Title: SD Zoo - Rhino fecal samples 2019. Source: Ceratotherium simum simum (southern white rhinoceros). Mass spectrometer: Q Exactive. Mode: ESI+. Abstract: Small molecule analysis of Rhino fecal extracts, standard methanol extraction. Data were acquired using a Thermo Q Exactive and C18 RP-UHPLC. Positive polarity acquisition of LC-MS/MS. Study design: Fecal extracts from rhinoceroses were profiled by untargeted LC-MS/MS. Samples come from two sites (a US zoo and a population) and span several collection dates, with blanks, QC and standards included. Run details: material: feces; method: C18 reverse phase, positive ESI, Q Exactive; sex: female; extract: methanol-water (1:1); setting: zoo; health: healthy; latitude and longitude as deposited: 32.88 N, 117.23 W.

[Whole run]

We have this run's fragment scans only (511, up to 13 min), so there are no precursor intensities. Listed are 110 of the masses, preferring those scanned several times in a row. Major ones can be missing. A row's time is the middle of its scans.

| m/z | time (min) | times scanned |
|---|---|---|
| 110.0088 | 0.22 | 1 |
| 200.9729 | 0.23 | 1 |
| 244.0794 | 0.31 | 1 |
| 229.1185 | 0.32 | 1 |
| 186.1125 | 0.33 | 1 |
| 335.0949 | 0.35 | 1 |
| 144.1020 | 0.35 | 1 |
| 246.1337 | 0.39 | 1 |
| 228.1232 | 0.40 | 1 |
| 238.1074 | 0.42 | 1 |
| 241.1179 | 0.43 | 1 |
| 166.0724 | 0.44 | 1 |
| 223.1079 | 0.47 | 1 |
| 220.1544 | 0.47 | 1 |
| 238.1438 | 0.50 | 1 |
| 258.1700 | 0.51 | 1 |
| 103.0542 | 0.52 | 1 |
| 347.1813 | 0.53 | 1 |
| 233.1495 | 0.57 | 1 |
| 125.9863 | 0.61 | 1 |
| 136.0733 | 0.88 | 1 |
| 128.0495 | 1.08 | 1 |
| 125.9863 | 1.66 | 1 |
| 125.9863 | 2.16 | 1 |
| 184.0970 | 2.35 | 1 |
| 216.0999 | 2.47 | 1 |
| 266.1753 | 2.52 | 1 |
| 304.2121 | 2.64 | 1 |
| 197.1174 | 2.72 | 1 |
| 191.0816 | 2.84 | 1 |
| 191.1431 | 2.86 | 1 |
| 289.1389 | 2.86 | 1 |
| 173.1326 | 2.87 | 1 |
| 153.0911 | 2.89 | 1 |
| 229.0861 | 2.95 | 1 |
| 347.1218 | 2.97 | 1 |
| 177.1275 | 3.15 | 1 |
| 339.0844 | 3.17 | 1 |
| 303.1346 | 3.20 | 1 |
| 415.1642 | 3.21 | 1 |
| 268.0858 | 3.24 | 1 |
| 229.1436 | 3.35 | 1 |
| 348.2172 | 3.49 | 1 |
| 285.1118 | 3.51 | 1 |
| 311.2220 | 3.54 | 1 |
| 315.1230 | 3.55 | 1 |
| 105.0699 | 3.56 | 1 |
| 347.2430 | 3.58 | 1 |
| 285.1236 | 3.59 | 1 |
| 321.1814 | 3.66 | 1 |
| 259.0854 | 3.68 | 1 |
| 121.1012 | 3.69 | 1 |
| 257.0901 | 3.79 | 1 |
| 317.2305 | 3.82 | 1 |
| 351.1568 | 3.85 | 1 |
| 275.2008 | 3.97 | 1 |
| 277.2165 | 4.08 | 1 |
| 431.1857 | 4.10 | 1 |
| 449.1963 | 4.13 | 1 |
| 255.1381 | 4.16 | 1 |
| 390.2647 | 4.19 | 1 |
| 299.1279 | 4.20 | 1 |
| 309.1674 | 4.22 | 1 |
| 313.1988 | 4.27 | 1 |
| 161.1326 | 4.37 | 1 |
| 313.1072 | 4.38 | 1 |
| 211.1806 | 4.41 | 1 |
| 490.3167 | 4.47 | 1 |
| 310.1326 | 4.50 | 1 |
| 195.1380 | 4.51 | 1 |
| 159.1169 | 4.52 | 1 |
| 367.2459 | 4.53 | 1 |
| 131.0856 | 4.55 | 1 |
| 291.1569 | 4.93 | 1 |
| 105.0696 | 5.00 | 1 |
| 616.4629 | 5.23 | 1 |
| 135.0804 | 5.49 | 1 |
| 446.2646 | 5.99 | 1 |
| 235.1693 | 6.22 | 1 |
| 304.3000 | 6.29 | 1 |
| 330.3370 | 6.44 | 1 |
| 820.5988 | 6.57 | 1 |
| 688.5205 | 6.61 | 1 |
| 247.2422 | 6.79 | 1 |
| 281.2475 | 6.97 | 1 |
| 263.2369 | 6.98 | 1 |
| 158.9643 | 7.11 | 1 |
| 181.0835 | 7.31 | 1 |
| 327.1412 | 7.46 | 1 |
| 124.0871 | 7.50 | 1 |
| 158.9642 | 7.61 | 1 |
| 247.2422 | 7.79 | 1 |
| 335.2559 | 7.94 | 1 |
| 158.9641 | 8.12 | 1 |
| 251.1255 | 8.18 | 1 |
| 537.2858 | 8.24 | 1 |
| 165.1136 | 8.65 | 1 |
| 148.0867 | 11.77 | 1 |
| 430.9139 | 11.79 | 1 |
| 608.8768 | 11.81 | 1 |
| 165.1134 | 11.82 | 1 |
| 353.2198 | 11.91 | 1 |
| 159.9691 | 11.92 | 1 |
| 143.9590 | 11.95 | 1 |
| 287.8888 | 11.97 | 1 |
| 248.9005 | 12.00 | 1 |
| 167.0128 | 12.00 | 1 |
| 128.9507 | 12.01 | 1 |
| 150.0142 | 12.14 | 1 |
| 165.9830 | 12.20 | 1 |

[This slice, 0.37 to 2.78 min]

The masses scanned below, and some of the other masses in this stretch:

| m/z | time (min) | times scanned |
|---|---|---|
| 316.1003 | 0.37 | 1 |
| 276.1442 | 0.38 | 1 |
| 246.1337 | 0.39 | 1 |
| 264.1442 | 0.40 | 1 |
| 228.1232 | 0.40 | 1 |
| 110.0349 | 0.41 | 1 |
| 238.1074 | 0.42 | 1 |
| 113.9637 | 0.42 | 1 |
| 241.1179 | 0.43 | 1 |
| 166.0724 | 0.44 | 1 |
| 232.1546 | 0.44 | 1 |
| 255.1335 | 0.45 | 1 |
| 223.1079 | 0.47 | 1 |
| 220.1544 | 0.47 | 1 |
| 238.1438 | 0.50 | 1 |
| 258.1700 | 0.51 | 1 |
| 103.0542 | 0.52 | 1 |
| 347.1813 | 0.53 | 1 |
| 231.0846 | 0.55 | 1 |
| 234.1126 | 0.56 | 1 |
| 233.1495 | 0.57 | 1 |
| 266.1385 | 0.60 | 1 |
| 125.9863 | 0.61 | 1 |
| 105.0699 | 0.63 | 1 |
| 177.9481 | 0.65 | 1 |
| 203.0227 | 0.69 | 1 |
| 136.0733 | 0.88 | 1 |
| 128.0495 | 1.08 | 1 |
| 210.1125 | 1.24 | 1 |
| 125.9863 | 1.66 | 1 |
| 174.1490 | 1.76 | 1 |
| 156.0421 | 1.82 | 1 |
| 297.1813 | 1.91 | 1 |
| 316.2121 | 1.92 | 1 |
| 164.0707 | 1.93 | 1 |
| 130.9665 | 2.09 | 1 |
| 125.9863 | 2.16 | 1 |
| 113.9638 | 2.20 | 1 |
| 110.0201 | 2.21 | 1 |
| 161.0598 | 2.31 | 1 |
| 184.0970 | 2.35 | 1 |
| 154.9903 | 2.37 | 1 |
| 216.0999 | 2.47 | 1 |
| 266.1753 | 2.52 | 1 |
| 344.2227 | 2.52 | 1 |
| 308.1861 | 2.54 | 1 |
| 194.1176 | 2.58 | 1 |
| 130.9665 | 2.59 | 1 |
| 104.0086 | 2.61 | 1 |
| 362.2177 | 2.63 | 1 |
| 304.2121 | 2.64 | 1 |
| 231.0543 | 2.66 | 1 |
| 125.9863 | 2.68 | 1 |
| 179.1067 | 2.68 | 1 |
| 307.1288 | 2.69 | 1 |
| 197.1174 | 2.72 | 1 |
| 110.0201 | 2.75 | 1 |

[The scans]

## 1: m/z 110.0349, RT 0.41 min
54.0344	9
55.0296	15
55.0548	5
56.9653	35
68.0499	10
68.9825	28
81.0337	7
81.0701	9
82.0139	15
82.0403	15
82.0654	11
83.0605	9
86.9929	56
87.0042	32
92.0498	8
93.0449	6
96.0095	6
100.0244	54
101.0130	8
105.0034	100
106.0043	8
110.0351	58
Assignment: Composition C4H4N3O+; not identified further. Possibly formed in the source. Some main peaks are unassigned, so the spectrum may be mixed.

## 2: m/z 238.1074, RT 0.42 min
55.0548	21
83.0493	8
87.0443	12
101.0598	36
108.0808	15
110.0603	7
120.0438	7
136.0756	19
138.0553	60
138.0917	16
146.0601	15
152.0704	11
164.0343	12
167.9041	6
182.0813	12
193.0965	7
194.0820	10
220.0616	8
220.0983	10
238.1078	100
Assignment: Ion C12H16NO4+, likely [M+H]+ of C12H15NO4; structure open. Estimated probability 0.81.
Assigned peaks: 238.1078: C12H16NO4+ precursor; 194.0820: C10H12NO3+ (C2H4O lost); 182.0813: C9H12NO3+ (C3H4O lost); 164.0343: C8H6NO3+ (C4H10O lost); 152.0704: C8H10NO2+ (C4H6O2 lost); 146.0601: C9H8NO+ (C3H8O3 lost); 138.0917: C8H12NO+ (C4H4O3 lost); 138.0553: C7H8NO2+ (C5H8O2 lost); 136.0756: C8H10NO+ (C4H6O3 lost); 120.0438: C7H6NO+ (C5H10O3 lost); 110.0603: C6H8NO+ (C6H8O3 lost); 108.0808: C7H10N+ (C5H6O4 lost); 101.0598: C5H9O2+ (C7H7NO2 lost); 87.0443: C4H7O2+ (C8H9NO2 lost); 83.0493: C5H7O+ (C7H9NO3 lost); 55.0548: C4H7+ (C8H9NO4 lost)

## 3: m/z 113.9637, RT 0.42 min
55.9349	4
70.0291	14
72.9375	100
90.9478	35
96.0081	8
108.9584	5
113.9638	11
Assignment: Likely iron adduct ion: FeC2H4NO+. Estimated probability 0.97.

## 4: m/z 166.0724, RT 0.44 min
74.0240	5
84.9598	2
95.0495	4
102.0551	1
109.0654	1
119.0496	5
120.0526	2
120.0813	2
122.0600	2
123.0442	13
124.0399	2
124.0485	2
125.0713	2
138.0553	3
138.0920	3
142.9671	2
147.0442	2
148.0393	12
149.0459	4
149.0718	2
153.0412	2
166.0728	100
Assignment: Ion formula probably C6H8N5O+. The call may need more than this one scan.

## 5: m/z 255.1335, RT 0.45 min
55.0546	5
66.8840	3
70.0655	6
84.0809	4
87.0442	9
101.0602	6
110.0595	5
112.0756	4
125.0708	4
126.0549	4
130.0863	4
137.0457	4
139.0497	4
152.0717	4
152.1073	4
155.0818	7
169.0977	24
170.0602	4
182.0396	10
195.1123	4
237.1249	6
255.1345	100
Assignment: Composition C12H19N2O4+; not identified further. This scan alone may not settle the call. Estimated probability 0.96.
Assigned peaks: 255.1345: C12H19N2O4+ precursor; 195.1123: C10H15N2O2+ (C2H4O2 lost); 170.0602: C11H8NO+; 169.0977: C8H13N2O2+ (C4H6O2 lost); 155.0818: C7H11N2O2+ (C5H8O2 lost); 152.1073: C9H14NO+ (C3H5NO3 lost); 152.0717: C8H10NO2+ (C4H9NO2 lost); 139.0497: C6H7N2O2+ (C6H12O2 lost); 130.0863: C6H12NO2+ (C6H7NO2 lost); 126.0549: C6H8NO2+ (C6H11NO2 lost); 125.0708: C6H9N2O+ (C6H10O3 lost); 112.0756: C6H10NO+ (C6H9NO3 lost); 110.0595: C6H8NO+ (C6H11NO3 lost); 101.0602: C5H9O2+ (C7H10N2O2 lost); 87.0442: C4H7O2+ (C8H12N2O2 lost); 84.0809: C5H10N+ (C7H9NO4 lost); 70.0655: C4H8N+ (C8H11NO4 lost); 55.0546: C4H7+

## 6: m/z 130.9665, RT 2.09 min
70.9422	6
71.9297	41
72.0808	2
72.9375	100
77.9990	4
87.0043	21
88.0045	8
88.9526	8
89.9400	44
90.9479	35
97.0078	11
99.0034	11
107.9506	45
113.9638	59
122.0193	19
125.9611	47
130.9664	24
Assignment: Likely inorganic or metal-containing ion. Estimated probability 0.80.

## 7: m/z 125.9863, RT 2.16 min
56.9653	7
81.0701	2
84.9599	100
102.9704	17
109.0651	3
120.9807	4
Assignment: Likely calcium adduct ion: CaC3H4NO2+. Estimated probability 0.65.

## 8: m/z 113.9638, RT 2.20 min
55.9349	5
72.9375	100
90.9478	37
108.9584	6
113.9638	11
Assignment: Likely inorganic or metal-containing ion. Estimated probability 0.80.

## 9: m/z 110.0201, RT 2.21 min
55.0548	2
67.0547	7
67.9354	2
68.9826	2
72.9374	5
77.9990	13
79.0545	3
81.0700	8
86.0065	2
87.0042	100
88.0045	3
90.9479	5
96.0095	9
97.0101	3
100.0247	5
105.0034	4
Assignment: Likely inorganic or metal-containing ion. This scan alone may not settle the call. Estimated probability 0.90.

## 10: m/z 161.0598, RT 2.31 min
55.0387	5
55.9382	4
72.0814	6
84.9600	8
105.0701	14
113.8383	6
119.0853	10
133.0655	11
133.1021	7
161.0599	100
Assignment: Composition C10H9O2+; not identified further.

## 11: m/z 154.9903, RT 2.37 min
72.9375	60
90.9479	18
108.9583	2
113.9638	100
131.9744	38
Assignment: Likely inorganic or metal-containing ion. Estimated probability 0.80.

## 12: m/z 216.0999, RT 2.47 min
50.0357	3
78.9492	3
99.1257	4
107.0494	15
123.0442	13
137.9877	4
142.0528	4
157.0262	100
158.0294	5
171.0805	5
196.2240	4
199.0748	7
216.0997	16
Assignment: Ion C11H15NNaO2+, likely [M+Na]+ of C11H15NO2; structure open. This scan alone may not settle the call. Estimated probability 0.82.
Assigned peaks: 216.0997: C11H15NNaO2+ precursor; 157.0262: C8H6NaO2+ (C3H9N lost); 123.0442: C7H7O2+ (C4H8NNa lost); 107.0494: C7H7O+ (C4H8NNaO lost)

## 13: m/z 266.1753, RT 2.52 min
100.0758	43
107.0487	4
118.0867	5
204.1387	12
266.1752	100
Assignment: Ion C15H24NO3+, likely [M+H]+ of C15H23NO3; structure open. Estimated probability 0.89.
Assigned peaks: 266.1752: C15H24NO3+ precursor; 204.1387: C13H18NO+ (C2H6O2 lost); 118.0867: C5H12NO2+ (C10H12O lost); 107.0487: C7H7O+ (C8H17NO2 lost); 100.0758: C5H10NO+ (C10H14O2 lost)

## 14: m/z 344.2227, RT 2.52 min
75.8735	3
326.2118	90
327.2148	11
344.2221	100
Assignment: Ion formula probably C21H30NO3+. Estimated probability 0.81.
Assigned peaks: 344.2221: C21H30NO3+ precursor; 326.2118: C21H28NO2+ (H2O lost)

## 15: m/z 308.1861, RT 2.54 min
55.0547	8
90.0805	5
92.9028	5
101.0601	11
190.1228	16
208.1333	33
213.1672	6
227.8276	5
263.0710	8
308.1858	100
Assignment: Ion formula probably C17H26NO4+. Estimated probability 0.77.
Assigned peaks: 308.1858: C17H26NO4+ precursor; 208.1333: C12H18NO2+ (C5H8O2 lost); 190.1228: C12H16NO+ (C5H10O3 lost); 101.0601: C5H9O2+; 55.0547: C4H7+

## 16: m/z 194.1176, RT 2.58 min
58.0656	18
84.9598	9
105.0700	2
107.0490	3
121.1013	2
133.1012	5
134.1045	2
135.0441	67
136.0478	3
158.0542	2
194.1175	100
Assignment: Tentatively (4-carboxyphenyl)methyl-trimethylazanium, C[N+](C)(C)Cc1ccc(C(=O)O)cc1 (C11H16NO2, [M]+). Estimated probability 0.56.
Structure candidates for C11H16NO2 [M]+, most likely first: (4-carboxyphenyl)methyl-trimethylazanium, C[N+](C)(C)Cc1ccc(C(=O)O)cc1, p=0.56; (3-carboxyphenyl)methyl-trimethylazanium, C[N+](C)(C)Cc1cccc(C(=O)O)c1, p=0.06; not listed, p=0.38
Assigned peaks: 194.1175: C11H16NO2+ precursor; 135.0441: C8H7O2+ (C3H9N lost); 133.1012: C10H13+ (CH3NO2 lost); 107.0490: C7H7O+ (C4H9NO lost); 58.0656: C3H8N+ (C8H8O2 lost)

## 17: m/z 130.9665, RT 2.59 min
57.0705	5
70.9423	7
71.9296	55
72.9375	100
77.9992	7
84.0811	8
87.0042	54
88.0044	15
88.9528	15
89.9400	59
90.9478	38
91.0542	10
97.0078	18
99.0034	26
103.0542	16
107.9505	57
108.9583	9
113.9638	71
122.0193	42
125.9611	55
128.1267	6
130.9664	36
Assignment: Likely iron adduct ion: FeC2H5NO2+. Estimated probability 0.97.

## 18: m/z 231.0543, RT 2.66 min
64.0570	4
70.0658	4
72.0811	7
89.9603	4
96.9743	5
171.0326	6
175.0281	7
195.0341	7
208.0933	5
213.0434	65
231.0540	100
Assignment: Likely metal adduct ion. Estimated probability 0.95.

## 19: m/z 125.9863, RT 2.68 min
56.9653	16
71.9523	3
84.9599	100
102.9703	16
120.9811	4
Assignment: Likely calcium adduct ion: CaC3H4NO2+. Estimated probability 0.65.

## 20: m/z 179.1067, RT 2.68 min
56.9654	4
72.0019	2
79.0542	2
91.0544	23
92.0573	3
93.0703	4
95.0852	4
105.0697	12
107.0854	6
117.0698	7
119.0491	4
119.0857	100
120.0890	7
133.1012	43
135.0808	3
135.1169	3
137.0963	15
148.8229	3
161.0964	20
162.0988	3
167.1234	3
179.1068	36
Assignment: Ion C11H15O2+, likely [M+H]+ of C11H14O2; structure open. Estimated probability 0.78.
Assigned peaks: 179.1068: C11H15O2+ precursor; 161.0964: C11H13O+ (H2O lost); 137.0963: C9H13O+ (C2H2O lost); 133.1012: C10H13+ (CH2O2 lost); 119.0857: C9H11+ (C2H4O2 lost); 117.0698: C9H9+ (C2H6O2 lost); 107.0854: C8H11+ (C3H4O2 lost); 105.0697: C8H9+ (C3H6O2 lost); 93.0703: C7H9+ (C4H6O2 lost); 91.0544: C7H7+ (C4H8O2 lost)

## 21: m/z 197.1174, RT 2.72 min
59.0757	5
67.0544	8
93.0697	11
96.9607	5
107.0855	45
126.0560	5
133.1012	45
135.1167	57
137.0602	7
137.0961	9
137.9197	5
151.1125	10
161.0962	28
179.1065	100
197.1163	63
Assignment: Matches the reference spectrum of Loliolide. Formula C11H16O3, ion [M+H]+, structure CC1(C)CC(O)CC2(C)OC(=O)C=C12. Belongs to Organoheterocyclic compounds / Benzofurans.
Assigned peaks: 197.1163: C11H17O3+ precursor; 179.1065: C11H15O2+ (H2O lost); 161.0962: C11H13O+ (2 H2O lost); 151.1125: C10H15O+ (CH2O2 lost); 137.0961: C9H13O+ (C2H4O2 lost); 137.0602: C8H9O2+ (C3H8O lost); 135.1167: C10H15+ (CH2O3 lost); 133.1012: C10H13+ (CH2O2 + H2O lost); 107.0855: C8H11+ (C3H6O3 lost); 93.0697: C7H9+ (C4H8O3 lost)

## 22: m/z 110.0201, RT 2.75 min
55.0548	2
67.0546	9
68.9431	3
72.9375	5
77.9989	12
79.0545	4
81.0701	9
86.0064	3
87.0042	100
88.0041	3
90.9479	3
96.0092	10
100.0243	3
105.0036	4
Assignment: Likely inorganic or metal-containing ion. This scan alone may not settle the call. Estimated probability 0.90.

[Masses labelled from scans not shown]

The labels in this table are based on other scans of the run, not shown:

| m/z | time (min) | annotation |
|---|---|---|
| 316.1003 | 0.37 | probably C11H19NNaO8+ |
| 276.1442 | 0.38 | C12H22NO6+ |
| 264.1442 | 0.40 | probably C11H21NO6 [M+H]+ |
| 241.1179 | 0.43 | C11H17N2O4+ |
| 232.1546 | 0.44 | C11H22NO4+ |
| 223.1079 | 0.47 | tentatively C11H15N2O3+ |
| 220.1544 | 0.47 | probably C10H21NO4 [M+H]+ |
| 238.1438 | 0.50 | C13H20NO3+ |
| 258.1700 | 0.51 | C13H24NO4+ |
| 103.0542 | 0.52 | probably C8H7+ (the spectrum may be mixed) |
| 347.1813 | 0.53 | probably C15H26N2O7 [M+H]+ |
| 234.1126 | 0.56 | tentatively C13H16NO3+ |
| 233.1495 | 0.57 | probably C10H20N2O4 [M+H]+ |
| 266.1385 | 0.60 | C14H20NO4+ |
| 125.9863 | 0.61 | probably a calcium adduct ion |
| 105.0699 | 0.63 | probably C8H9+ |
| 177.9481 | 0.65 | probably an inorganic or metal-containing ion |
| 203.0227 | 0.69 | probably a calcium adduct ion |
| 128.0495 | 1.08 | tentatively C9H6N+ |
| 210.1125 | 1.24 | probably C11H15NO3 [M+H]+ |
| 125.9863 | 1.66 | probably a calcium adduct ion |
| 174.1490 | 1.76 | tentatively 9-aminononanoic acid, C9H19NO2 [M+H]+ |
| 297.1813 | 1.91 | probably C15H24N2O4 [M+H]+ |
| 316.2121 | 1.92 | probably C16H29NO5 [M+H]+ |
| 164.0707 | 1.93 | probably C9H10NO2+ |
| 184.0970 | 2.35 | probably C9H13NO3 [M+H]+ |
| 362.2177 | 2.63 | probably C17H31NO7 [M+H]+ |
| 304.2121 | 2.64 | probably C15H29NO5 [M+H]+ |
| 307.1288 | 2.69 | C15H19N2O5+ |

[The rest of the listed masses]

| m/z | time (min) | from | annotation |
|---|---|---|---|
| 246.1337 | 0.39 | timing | probably [M+H-H2O]+ of the molecule that gives 264.1442 (C11H21NO6) |
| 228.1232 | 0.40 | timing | probably [M+H-2H2O]+ of the molecule that gives 264.1442 (C11H21NO6) |
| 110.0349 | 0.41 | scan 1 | probably C4H4N3O+ (the spectrum may be mixed) |
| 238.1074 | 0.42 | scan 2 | probably C12H15NO4 [M+H]+ |
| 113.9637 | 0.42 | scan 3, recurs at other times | probably an iron adduct ion (perhaps background, or a peak's tail) |
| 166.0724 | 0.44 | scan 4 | tentatively C6H8N5O+ |
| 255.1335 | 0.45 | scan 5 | probably C12H19N2O4+ |
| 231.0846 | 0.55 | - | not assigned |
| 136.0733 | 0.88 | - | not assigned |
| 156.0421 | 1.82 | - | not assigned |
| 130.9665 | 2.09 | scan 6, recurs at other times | probably an inorganic or metal-containing ion (perhaps background, or a peak's tail) |
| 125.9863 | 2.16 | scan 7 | probably a calcium adduct ion |
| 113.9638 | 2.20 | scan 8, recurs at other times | probably an inorganic or metal-containing ion (perhaps background, or a peak's tail) |
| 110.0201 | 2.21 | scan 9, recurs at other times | probably an inorganic or metal-containing ion (perhaps background, or a peak's tail) |
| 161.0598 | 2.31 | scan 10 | probably C10H9O2+ |
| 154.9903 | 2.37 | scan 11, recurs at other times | probably an inorganic or metal-containing ion (perhaps background, or a peak's tail) |
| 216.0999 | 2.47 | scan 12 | probably C11H15NO2 [M+Na]+ |
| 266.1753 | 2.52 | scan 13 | probably C15H23NO3 [M+H]+ |
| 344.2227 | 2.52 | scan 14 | tentatively C21H30NO3+ |
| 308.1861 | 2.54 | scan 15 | tentatively C17H26NO4+ |
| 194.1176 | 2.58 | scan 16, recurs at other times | tentatively (4-carboxyphenyl)methyl-trimethylazanium, C11H16NO2 [M]+, usually a lab contaminant (perhaps background, or a peak's tail) |
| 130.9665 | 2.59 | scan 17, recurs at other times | probably an iron adduct ion (perhaps background, or a peak's tail) |
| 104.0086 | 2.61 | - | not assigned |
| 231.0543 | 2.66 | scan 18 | probably a metal adduct ion |
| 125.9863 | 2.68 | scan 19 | probably a calcium adduct ion |
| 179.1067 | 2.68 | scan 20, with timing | probably [M+H-H2O]+ of the molecule that gives 197.1174 (putatively Loliolide) |
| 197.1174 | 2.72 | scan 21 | putatively Loliolide, C11H16O3 [M+H]+ |
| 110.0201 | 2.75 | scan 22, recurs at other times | probably an inorganic or metal-containing ion (perhaps background, or a peak's tail) |

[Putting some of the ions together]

- At 0.40 min, 3 masses probably come from one molecule, C11H21NO6: 264.1442 [M+H]+, 246.1337 [M+H-H2O]+ and 228.1232 [M+H-2H2O]+.
- At 2.72 min, 2 masses probably come from one molecule, putatively Loliolide (C11H16O3): 197.1174 [M+H]+ and 179.1067 [M+H-H2O]+.